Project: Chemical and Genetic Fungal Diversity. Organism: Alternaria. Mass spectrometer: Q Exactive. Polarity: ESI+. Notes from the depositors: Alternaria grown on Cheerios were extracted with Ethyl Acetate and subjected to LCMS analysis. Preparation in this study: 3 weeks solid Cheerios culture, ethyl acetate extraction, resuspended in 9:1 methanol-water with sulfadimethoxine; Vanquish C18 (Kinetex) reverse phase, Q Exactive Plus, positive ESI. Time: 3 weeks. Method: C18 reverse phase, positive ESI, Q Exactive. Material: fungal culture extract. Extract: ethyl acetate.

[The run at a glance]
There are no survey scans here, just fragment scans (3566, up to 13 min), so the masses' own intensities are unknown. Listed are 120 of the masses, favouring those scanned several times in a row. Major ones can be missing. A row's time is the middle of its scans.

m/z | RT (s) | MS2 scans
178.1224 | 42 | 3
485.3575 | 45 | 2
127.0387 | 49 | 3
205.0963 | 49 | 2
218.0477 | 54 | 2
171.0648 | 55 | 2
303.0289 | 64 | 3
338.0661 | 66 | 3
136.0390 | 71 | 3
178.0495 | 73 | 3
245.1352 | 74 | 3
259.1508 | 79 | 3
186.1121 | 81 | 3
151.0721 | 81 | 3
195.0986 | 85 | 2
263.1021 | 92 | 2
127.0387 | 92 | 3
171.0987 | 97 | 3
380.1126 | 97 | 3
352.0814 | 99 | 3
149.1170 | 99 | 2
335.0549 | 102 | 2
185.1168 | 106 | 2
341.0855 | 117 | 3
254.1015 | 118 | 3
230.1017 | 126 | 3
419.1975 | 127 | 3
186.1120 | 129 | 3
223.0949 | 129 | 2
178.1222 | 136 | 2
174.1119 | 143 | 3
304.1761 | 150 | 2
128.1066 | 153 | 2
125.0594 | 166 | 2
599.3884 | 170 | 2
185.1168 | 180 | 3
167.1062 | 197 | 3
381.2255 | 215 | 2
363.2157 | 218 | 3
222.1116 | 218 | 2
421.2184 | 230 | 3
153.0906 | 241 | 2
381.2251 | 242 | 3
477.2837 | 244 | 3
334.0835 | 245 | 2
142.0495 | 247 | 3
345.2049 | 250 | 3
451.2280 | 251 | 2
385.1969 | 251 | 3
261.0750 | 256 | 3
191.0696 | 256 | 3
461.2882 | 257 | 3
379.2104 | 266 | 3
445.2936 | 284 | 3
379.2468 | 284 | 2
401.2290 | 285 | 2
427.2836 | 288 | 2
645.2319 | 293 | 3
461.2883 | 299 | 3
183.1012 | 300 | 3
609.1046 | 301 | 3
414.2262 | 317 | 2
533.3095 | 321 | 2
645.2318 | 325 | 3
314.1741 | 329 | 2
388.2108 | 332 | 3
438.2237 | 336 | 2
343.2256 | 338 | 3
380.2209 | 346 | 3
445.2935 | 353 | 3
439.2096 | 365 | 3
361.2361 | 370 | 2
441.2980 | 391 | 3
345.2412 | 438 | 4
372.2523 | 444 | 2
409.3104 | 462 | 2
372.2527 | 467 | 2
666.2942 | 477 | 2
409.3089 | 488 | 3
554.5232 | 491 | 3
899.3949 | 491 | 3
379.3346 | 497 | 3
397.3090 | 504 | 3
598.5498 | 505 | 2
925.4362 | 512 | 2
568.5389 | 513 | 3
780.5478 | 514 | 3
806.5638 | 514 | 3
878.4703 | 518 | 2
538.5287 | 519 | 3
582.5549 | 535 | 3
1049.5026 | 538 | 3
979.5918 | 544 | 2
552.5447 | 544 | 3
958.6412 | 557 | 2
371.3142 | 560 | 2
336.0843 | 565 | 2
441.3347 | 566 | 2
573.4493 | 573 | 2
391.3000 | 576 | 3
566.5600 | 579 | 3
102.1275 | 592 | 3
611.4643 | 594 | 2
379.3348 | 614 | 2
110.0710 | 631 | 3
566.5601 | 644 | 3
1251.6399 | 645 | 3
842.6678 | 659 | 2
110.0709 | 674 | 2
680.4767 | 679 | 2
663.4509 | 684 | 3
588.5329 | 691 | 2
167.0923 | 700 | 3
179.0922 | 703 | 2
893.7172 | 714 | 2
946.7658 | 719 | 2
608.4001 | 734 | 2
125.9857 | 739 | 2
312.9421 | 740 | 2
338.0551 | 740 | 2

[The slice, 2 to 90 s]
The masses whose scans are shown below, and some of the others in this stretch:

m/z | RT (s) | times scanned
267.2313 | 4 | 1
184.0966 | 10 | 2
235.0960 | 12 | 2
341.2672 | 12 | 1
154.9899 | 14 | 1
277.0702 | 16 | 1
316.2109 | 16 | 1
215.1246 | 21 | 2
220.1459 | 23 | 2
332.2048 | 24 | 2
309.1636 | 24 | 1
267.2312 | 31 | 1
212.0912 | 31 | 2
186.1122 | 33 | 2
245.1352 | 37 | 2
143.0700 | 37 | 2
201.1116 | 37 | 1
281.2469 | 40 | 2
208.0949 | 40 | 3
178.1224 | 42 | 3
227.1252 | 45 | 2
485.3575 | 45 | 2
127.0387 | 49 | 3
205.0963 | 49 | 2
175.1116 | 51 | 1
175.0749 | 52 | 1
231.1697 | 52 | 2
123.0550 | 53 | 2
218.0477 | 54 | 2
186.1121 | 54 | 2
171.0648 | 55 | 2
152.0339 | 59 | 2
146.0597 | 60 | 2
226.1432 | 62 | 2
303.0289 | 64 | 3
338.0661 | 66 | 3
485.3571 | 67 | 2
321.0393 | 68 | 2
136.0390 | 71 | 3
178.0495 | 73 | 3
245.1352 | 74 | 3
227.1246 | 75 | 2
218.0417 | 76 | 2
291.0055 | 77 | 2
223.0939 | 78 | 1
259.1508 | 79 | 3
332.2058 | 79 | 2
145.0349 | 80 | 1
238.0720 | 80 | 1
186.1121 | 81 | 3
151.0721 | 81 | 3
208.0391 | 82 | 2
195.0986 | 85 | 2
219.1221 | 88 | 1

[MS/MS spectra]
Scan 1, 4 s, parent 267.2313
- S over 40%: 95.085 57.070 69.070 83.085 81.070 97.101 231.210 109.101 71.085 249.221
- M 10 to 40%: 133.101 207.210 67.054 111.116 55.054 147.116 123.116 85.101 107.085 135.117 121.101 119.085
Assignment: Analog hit: FA 18:2 | [M+H]+ | delta -14.0157 | -CH2. That gives C17H30O2 ([M+H]+). Most simply one CH2 fewer (demethylated form or lower homolog), position undetermined. Treat the relationship as a lead only.
Annotated peaks: 55.054 C4H7+ | 57.070 C4H9+ | 67.054 C5H7+ | 69.070 C5H9+ | 71.085 C5H11+ | 81.070 C6H9+ | 83.085 C6H11+ | 85.101 C6H13+ | 95.085 C7H11+ | 97.101 C7H13+ | 107.085 C8H11+ | 109.101 C8H13+ | 111.116 C8H15+ | 119.085 C9H11+ | 123.116 C9H15+ | 133.101 C10H13+ | 135.117 C10H15+ | 207.210 C15H27+ | 231.210 C17H27+ | 249.221 C17H29O+

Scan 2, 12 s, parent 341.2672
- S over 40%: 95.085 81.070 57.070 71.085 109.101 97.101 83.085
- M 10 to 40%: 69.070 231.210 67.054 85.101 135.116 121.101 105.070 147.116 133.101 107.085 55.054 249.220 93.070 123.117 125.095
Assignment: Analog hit: MG 18:1 | [M+H]+ | delta -16.0313 | -CH4. That gives C20H36O4 ([M+H]+). The scaffold is a hypothesis.
Annotated peaks: 55.054 C4H7+ | 57.070 C4H9+ | 67.054 C5H7+ | 69.070 C5H9+ | 71.085 C5H11+ | 81.070 C6H9+ | 83.085 C6H11+ | 85.101 C6H13+ | 93.070 C7H9+ | 95.085 C7H11+ | 97.101 C7H13+ | 105.070 C8H9+ | 107.085 C8H11+ | 109.101 C8H13+ | 123.117 C9H15+ | 125.095 C8H13O+ | 133.101 C10H13+ | 135.116 C10H15+ | 147.116 C11H15+ | 231.210 C17H27+ | 249.220 C17H29O+

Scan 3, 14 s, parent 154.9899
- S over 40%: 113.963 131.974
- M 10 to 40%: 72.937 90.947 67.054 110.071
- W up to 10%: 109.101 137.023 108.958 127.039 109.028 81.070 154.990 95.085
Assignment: Reads as inorganic or metal-containing ion. Confidence 0.80.

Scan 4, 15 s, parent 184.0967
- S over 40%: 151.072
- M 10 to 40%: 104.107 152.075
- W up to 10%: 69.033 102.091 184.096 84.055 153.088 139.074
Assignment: Tentative composition C9H14NO3+. Some main peaks are unassigned, so the spectrum may be mixed.

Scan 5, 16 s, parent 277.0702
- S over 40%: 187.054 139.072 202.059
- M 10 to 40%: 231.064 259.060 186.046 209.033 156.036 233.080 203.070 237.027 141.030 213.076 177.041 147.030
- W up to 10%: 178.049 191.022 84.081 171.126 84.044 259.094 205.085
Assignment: Tentative composition C14H13O6+. This scan alone may not settle the call. Some main peaks are unassigned, so the spectrum may be mixed.

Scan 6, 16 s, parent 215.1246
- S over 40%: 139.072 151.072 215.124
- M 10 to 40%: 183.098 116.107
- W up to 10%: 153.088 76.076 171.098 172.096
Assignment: Tentatively 2-N,4-N-bis(methoxymethyl)-1,3,5-triazine-2,4,6-triamine, COCNc1nc(N)nc(NCOC)n1 (C7H14N6O2, [M+H]+). Confidence 0.67. Likely class: Triazines.
Ranked candidates for C7H14N6O2 [M+H]+: 2-N,4-N-bis(methoxymethyl)-1,3,5-triazine-2,4,6-triamine, COCNc1nc(N)nc(NCOC)n1, p=0.67 | 2-N,2-N-bis(methoxymethyl)-1,3,5-triazine-2,4,6-triamine, COCN(COC)c1nc(N)nc(N)n1, p=0.10 | something else, p=0.23
Annotated peaks: 76.076 C3H10NO+ | 183.098 C6H11N6O+ | 215.124 C7H15N6O2+ (precursor)

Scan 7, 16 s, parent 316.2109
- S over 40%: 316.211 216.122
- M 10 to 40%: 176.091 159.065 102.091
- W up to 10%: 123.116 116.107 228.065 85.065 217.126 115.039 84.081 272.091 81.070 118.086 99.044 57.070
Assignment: Tentatively COC(=O)CCC(=O)OCCN1C(C)(C)CC(O)CC1(C)C (C16H29NO5, [M+H]+). Confidence 0.64.
Ranked candidates for C16H29NO5 [M+H]+: COC(=O)CCC(=O)OCCN1C(C)(C)CC(O)CC1(C)C, p=0.64 | C=C(CC(=O)OC)OOCCN1C(C)(C)CC(O)CC1(C)C, p=0.06 | COC(=O)CCC(=O)OCCN1C(C)(C)CCC(O)C1(C)C, p=0.03 | something else, p=0.27
Annotated peaks: 84.081 C5H10N+ | 85.065 C5H9O+ | 102.091 C5H12NO+ | 115.039 C5H7O3+ | 116.107 C6H14NO+ | 123.116 C9H15+ | 159.065 C7H11O4+ | 176.091 C7H14NO4+ | 216.122 C10H18NO4+ | 316.211 C16H30NO5+ (precursor)

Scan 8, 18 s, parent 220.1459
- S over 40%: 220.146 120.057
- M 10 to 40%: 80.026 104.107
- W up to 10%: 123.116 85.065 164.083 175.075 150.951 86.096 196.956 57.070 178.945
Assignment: Ion C11H23ClNO+, likely [M+H]+ of C11H22ClNO; structure open. Confidence 0.83.
Ranked candidates for C11H22ClNO [M+H]+: CC1(C)CC(O)CC(C)(C)N1CCCl (in silico), p=0.17 | something else, p=0.83
Annotated peaks: 80.026 C2H7ClN+ | 85.065 C5H9O+ | 104.107 C5H14NO+ | 120.057 C5H11ClN+ | 123.116 C9H15+ | 164.083 C7H15ClNO+ | 220.146 C11H23ClNO+ (precursor)

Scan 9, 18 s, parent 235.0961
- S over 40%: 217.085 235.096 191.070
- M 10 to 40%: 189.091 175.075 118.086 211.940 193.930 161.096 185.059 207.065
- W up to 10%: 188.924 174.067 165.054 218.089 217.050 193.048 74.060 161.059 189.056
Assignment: Ion C13H15O4+, likely [M+H]+ of C13H14O4; structure open. Confidence 0.84.
Annotated peaks: 161.096 C11H13O+ | 165.054 C9H9O3+ | 175.075 C11H11O2+ | 185.059 C12H9O2+ | 189.091 C12H13O2+ | 191.070 C11H11O3+ | 193.048 C10H9O4+ | 207.065 C11H11O4+ | 217.085 C13H13O3+ | 235.096 C13H15O4+ (precursor)

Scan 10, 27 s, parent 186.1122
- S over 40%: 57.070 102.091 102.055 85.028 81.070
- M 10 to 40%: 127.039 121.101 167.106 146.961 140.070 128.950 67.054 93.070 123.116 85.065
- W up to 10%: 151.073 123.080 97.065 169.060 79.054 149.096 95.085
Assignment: Ion C9H16NO3+, likely [M+H]+ of C9H15NO3; structure open. Confidence 0.82.
Ranked candidates for C9H15NO3 [M+H]+: CC(=O)CC(=O)NC(=O)CC(C)C (in silico), p=0.07 | 2-methyl-N-(3-oxobutanoyl)butanamide, CCC(C)C(=O)NC(=O)CC(C)=O, p=0.06 | N-(3-oxobutanoyl)pentanamide, CCCCC(=O)NC(=O)CC(C)=O, p=0.04 | something else, p=0.83
Annotated peaks: 57.070 C4H9+ | 67.054 C5H7+ | 79.054 C6H7+ | 81.070 C6H9+ | 85.028 C4H5O2+ | 85.065 C5H9O+ | 93.070 C7H9+ | 95.085 C7H11+ | 97.065 C6H9O+ | 102.055 C4H8NO2+ | 102.091 C5H12NO+ | 123.080 C8H11O+ | 127.039 C6H7O3+ | 140.070 C7H10NO2+

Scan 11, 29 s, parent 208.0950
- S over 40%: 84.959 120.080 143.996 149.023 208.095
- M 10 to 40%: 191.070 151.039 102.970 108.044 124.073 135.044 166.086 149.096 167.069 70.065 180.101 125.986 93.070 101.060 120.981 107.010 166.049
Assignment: Losses from the precursor: NH3 to 191.070, CO to 180.101, C2H2O to 166.086, C3H6 to 166.049. Low-mass fragments fit 149.096 C10H13O+, 120.080 C8H10N+, 108.044 C6H6NO+, 101.060 C5H9O2+, 93.070 C7H9+, 70.065 C4H8N+. Commonly read as 120.080 (phenylalanine immonium), 70.065 (proline immonium), though other structures fit.

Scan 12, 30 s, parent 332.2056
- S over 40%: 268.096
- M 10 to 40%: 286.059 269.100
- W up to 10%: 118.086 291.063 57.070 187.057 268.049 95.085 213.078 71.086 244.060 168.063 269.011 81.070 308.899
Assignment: Tentative composition C16H30NO6+. This scan alone may not settle the call.

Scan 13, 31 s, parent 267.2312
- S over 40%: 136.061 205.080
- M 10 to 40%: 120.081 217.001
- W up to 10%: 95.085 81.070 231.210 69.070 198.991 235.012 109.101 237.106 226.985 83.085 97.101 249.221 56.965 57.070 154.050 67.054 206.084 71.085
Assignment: Low-mass fragments fit 109.101 C8H13+, 97.101 C7H13+, 95.085 C7H11+, 83.085 C6H11+, 81.070 C6H9+, 69.070 C5H9+, 57.070 C4H9+.

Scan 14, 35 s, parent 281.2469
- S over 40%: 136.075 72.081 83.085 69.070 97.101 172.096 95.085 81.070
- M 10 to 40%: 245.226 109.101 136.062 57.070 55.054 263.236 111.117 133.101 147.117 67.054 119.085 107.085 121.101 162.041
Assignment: Ion formula C18H33O2+; adduct and structure open. Confidence 1.00.
Annotated peaks: 55.054 C4H7+ | 57.070 C4H9+ | 67.054 C5H7+ | 69.070 C5H9+ | 81.070 C6H9+ | 83.085 C6H11+ | 95.085 C7H11+ | 97.101 C7H13+ | 107.085 C8H11+ | 109.101 C8H13+ | 111.117 C8H15+ | 119.085 C9H11+ | 133.101 C10H13+ | 147.117 C11H15+ | 245.226 C18H29+ | 263.236 C18H31O+

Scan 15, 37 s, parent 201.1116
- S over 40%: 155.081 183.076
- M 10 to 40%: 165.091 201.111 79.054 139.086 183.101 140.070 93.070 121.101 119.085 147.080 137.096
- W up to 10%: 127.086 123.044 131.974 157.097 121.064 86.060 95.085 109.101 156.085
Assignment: Ion C10H17O4+, likely [M+H]+ of C10H16O4; structure open. Some main peaks are unassigned, so the spectrum may be mixed.

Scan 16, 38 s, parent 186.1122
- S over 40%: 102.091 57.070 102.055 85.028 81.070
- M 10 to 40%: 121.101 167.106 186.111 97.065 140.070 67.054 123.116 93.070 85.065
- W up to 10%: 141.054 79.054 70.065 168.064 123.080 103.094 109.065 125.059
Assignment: Ion C9H16NO3+, likely [M+H]+ of C9H15NO3; structure open. Confidence 0.82.
Ranked candidates for C9H15NO3 [M+H]+: CC(=O)CC(=O)NC(=O)CC(C)C (in silico), p=0.07 | 2-methyl-N-(3-oxobutanoyl)butanamide, CCC(C)C(=O)NC(=O)CC(C)=O, p=0.06 | N-(3-oxobutanoyl)pentanamide, CCCCC(=O)NC(=O)CC(C)=O, p=0.04 | something else, p=0.83
Annotated peaks: 57.070 C4H9+ | 67.054 C5H7+ | 70.065 C4H8N+ | 79.054 C6H7+ | 81.070 C6H9+ | 85.028 C4H5O2+ | 85.065 C5H9O+ | 93.070 C7H9+ | 97.065 C6H9O+ | 102.055 C4H8NO2+ | 102.091 C5H12NO+ | 109.065 C7H9O+ | 123.080 C8H11O+ | 125.059 C7H9O2+ | 140.070 C7H10NO2+ | 141.054 C7H9O3+ | 186.111 C9H16NO3+ (precursor)

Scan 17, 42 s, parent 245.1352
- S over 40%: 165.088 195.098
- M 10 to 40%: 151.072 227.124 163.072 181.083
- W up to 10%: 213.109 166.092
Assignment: Ion C8H17N6O3+, likely [M+H]+ of C8H16N6O3; structure open. Confidence 0.70.
Annotated peaks: 163.072 C6H7N6+ | 165.088 C6H9N6+ | 181.083 C6H9N6O+ | 195.098 C7H11N6O+ | 213.109 C7H13N6O2+ | 227.124 C8H15N6O2+

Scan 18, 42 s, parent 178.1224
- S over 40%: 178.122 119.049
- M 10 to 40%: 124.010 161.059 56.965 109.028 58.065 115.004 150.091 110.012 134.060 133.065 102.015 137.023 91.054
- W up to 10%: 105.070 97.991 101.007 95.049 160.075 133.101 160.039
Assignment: Tentative composition C11H16NO+.

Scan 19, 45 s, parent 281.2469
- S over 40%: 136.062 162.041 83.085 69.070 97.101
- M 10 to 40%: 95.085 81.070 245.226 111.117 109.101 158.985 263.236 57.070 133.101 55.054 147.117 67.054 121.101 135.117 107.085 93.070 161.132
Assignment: Ion formula C18H33O2+; adduct and structure open. Confidence 1.00.
Annotated peaks: 55.054 C4H7+ | 57.070 C4H9+ | 67.054 C5H7+ | 69.070 C5H9+ | 81.070 C6H9+ | 83.085 C6H11+ | 93.070 C7H9+ | 95.085 C7H11+ | 97.101 C7H13+ | 107.085 C8H11+ | 109.101 C8H13+ | 111.117 C8H15+ | 133.101 C10H13+ | 135.117 C10H15+ | 147.117 C11H15+ | 245.226 C18H29+ | 263.236 C18H31O+

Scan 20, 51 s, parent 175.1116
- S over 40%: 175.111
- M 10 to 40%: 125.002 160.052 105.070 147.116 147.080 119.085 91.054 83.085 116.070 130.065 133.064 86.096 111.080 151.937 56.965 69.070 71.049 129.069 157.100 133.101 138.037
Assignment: Losses from the precursor: CO to 147.116, C2H4 to 147.080, C3H6 to 133.064, C2H6O to 129.069. Low-mass fragments fit 157.100 C12H13+, 147.116 C11H15+, 133.101 C10H13+, 130.065 C9H8N+, 129.069 C10H9+, 119.085 C9H11+, 105.070 C8H9+, 91.054 C7H7+, 83.085 C6H11+, 71.049 C4H7O+, 69.070 C5H9+. Commonly read as 130.065 (indole methylene), 91.054 (benzyl or tropylium), though other structures fit.

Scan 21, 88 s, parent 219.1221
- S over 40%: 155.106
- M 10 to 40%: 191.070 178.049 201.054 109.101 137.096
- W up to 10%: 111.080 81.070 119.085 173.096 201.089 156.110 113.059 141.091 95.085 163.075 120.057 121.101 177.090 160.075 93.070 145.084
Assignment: Ion C10H19O5+, likely [M+H]+ of C10H18O5; structure open. Confidence 0.79.
Annotated peaks: 81.070 C6H9+ | 93.070 C7H9+ | 95.085 C7H11+ | 109.101 C8H13+ | 111.080 C7H11O+ | 113.059 C6H9O2+ | 119.085 C9H11+ | 137.096 C9H13O+ | 141.091 C8H13O2+ | 155.106 C9H15O2+

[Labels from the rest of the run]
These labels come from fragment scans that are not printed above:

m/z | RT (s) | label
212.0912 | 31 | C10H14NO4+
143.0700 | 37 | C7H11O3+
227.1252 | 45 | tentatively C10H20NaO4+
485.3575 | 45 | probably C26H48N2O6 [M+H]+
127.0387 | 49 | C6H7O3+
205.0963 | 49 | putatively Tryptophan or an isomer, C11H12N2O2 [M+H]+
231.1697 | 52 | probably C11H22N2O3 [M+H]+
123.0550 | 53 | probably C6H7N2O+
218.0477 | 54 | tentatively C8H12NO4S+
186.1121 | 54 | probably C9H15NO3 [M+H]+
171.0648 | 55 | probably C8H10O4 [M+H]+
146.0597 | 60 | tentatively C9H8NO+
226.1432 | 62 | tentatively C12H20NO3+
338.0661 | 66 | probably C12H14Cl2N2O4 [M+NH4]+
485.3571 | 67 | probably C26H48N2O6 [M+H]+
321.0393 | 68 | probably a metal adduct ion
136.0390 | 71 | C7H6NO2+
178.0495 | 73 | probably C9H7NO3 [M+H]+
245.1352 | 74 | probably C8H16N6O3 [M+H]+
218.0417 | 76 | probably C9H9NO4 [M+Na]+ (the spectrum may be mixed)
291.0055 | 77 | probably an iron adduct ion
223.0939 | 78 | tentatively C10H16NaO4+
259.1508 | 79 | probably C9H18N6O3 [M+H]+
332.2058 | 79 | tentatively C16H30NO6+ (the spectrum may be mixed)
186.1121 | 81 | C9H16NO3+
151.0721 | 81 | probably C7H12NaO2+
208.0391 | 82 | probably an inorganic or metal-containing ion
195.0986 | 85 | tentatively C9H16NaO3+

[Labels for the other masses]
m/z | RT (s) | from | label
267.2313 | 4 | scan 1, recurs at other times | probably C17H30O2 [M+H]+ (perhaps background, or a peak's tail)
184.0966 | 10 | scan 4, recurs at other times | tentatively C9H14NO3+ (the spectrum may be mixed) (perhaps background, or a peak's tail)
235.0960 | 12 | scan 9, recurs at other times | probably C13H14O4 [M+H]+ (perhaps background, or a peak's tail)
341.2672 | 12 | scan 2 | probably C20H36O4 [M+H]+
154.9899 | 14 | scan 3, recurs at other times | probably an inorganic or metal-containing ion (perhaps background, or a peak's tail)
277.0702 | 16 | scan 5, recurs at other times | tentatively C14H13O6+ (the spectrum may be mixed) (perhaps background, or a peak's tail)
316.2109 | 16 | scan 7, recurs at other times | tentatively COC(=O)CCC(=O)OCCN1C(C)(C)CC(O)CC1(C)C, C16H29NO5 [M+H]+, usually a lab contaminant (perhaps background, or a peak's tail)
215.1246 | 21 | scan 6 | tentatively 2-N,4-N-bis(methoxymethyl)-1,3,5-triazine-2,4,6-triamine, C7H14N6O2 [M+H]+, usually a lab contaminant
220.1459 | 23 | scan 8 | probably C11H22ClNO [M+H]+
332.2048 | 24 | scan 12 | tentatively C16H30NO6+
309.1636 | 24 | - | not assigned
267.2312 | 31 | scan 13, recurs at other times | not assigned (perhaps background, or a peak's tail)
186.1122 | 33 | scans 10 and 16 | probably C9H15NO3 [M+H]+
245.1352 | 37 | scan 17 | probably C8H16N6O3 [M+H]+
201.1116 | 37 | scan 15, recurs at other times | probably C10H16O4 [M+H]+ (the spectrum may be mixed) (perhaps background, or a peak's tail)
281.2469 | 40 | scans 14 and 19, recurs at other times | C18H33O2+ (perhaps background, or a peak's tail)
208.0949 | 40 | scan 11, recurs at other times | not assigned (perhaps background, or a peak's tail)
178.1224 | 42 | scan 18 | tentatively C11H16NO+
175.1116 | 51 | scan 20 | not assigned
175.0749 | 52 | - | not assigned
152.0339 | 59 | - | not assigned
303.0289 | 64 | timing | probably [M+H-H2O]+ of the molecule that gives 338.0661 (C12H14Cl2N2O4)
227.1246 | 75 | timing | probably [M+H-H2O]+ of the molecule that gives 245.1352 (C8H16N6O3)
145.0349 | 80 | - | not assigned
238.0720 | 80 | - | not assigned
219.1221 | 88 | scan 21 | probably C10H18O5 [M+H]+

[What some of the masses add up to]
- At 66 s, 2 masses probably come from one molecule, C12H14Cl2N2O4: 338.0661 [M+NH4]+ and 303.0289 [M+H-H2O]+.
- At 74 s, 2 masses probably come from one molecule, C8H16N6O3: 245.1352 [M+H]+ and 227.1246 [M+H-H2O]+.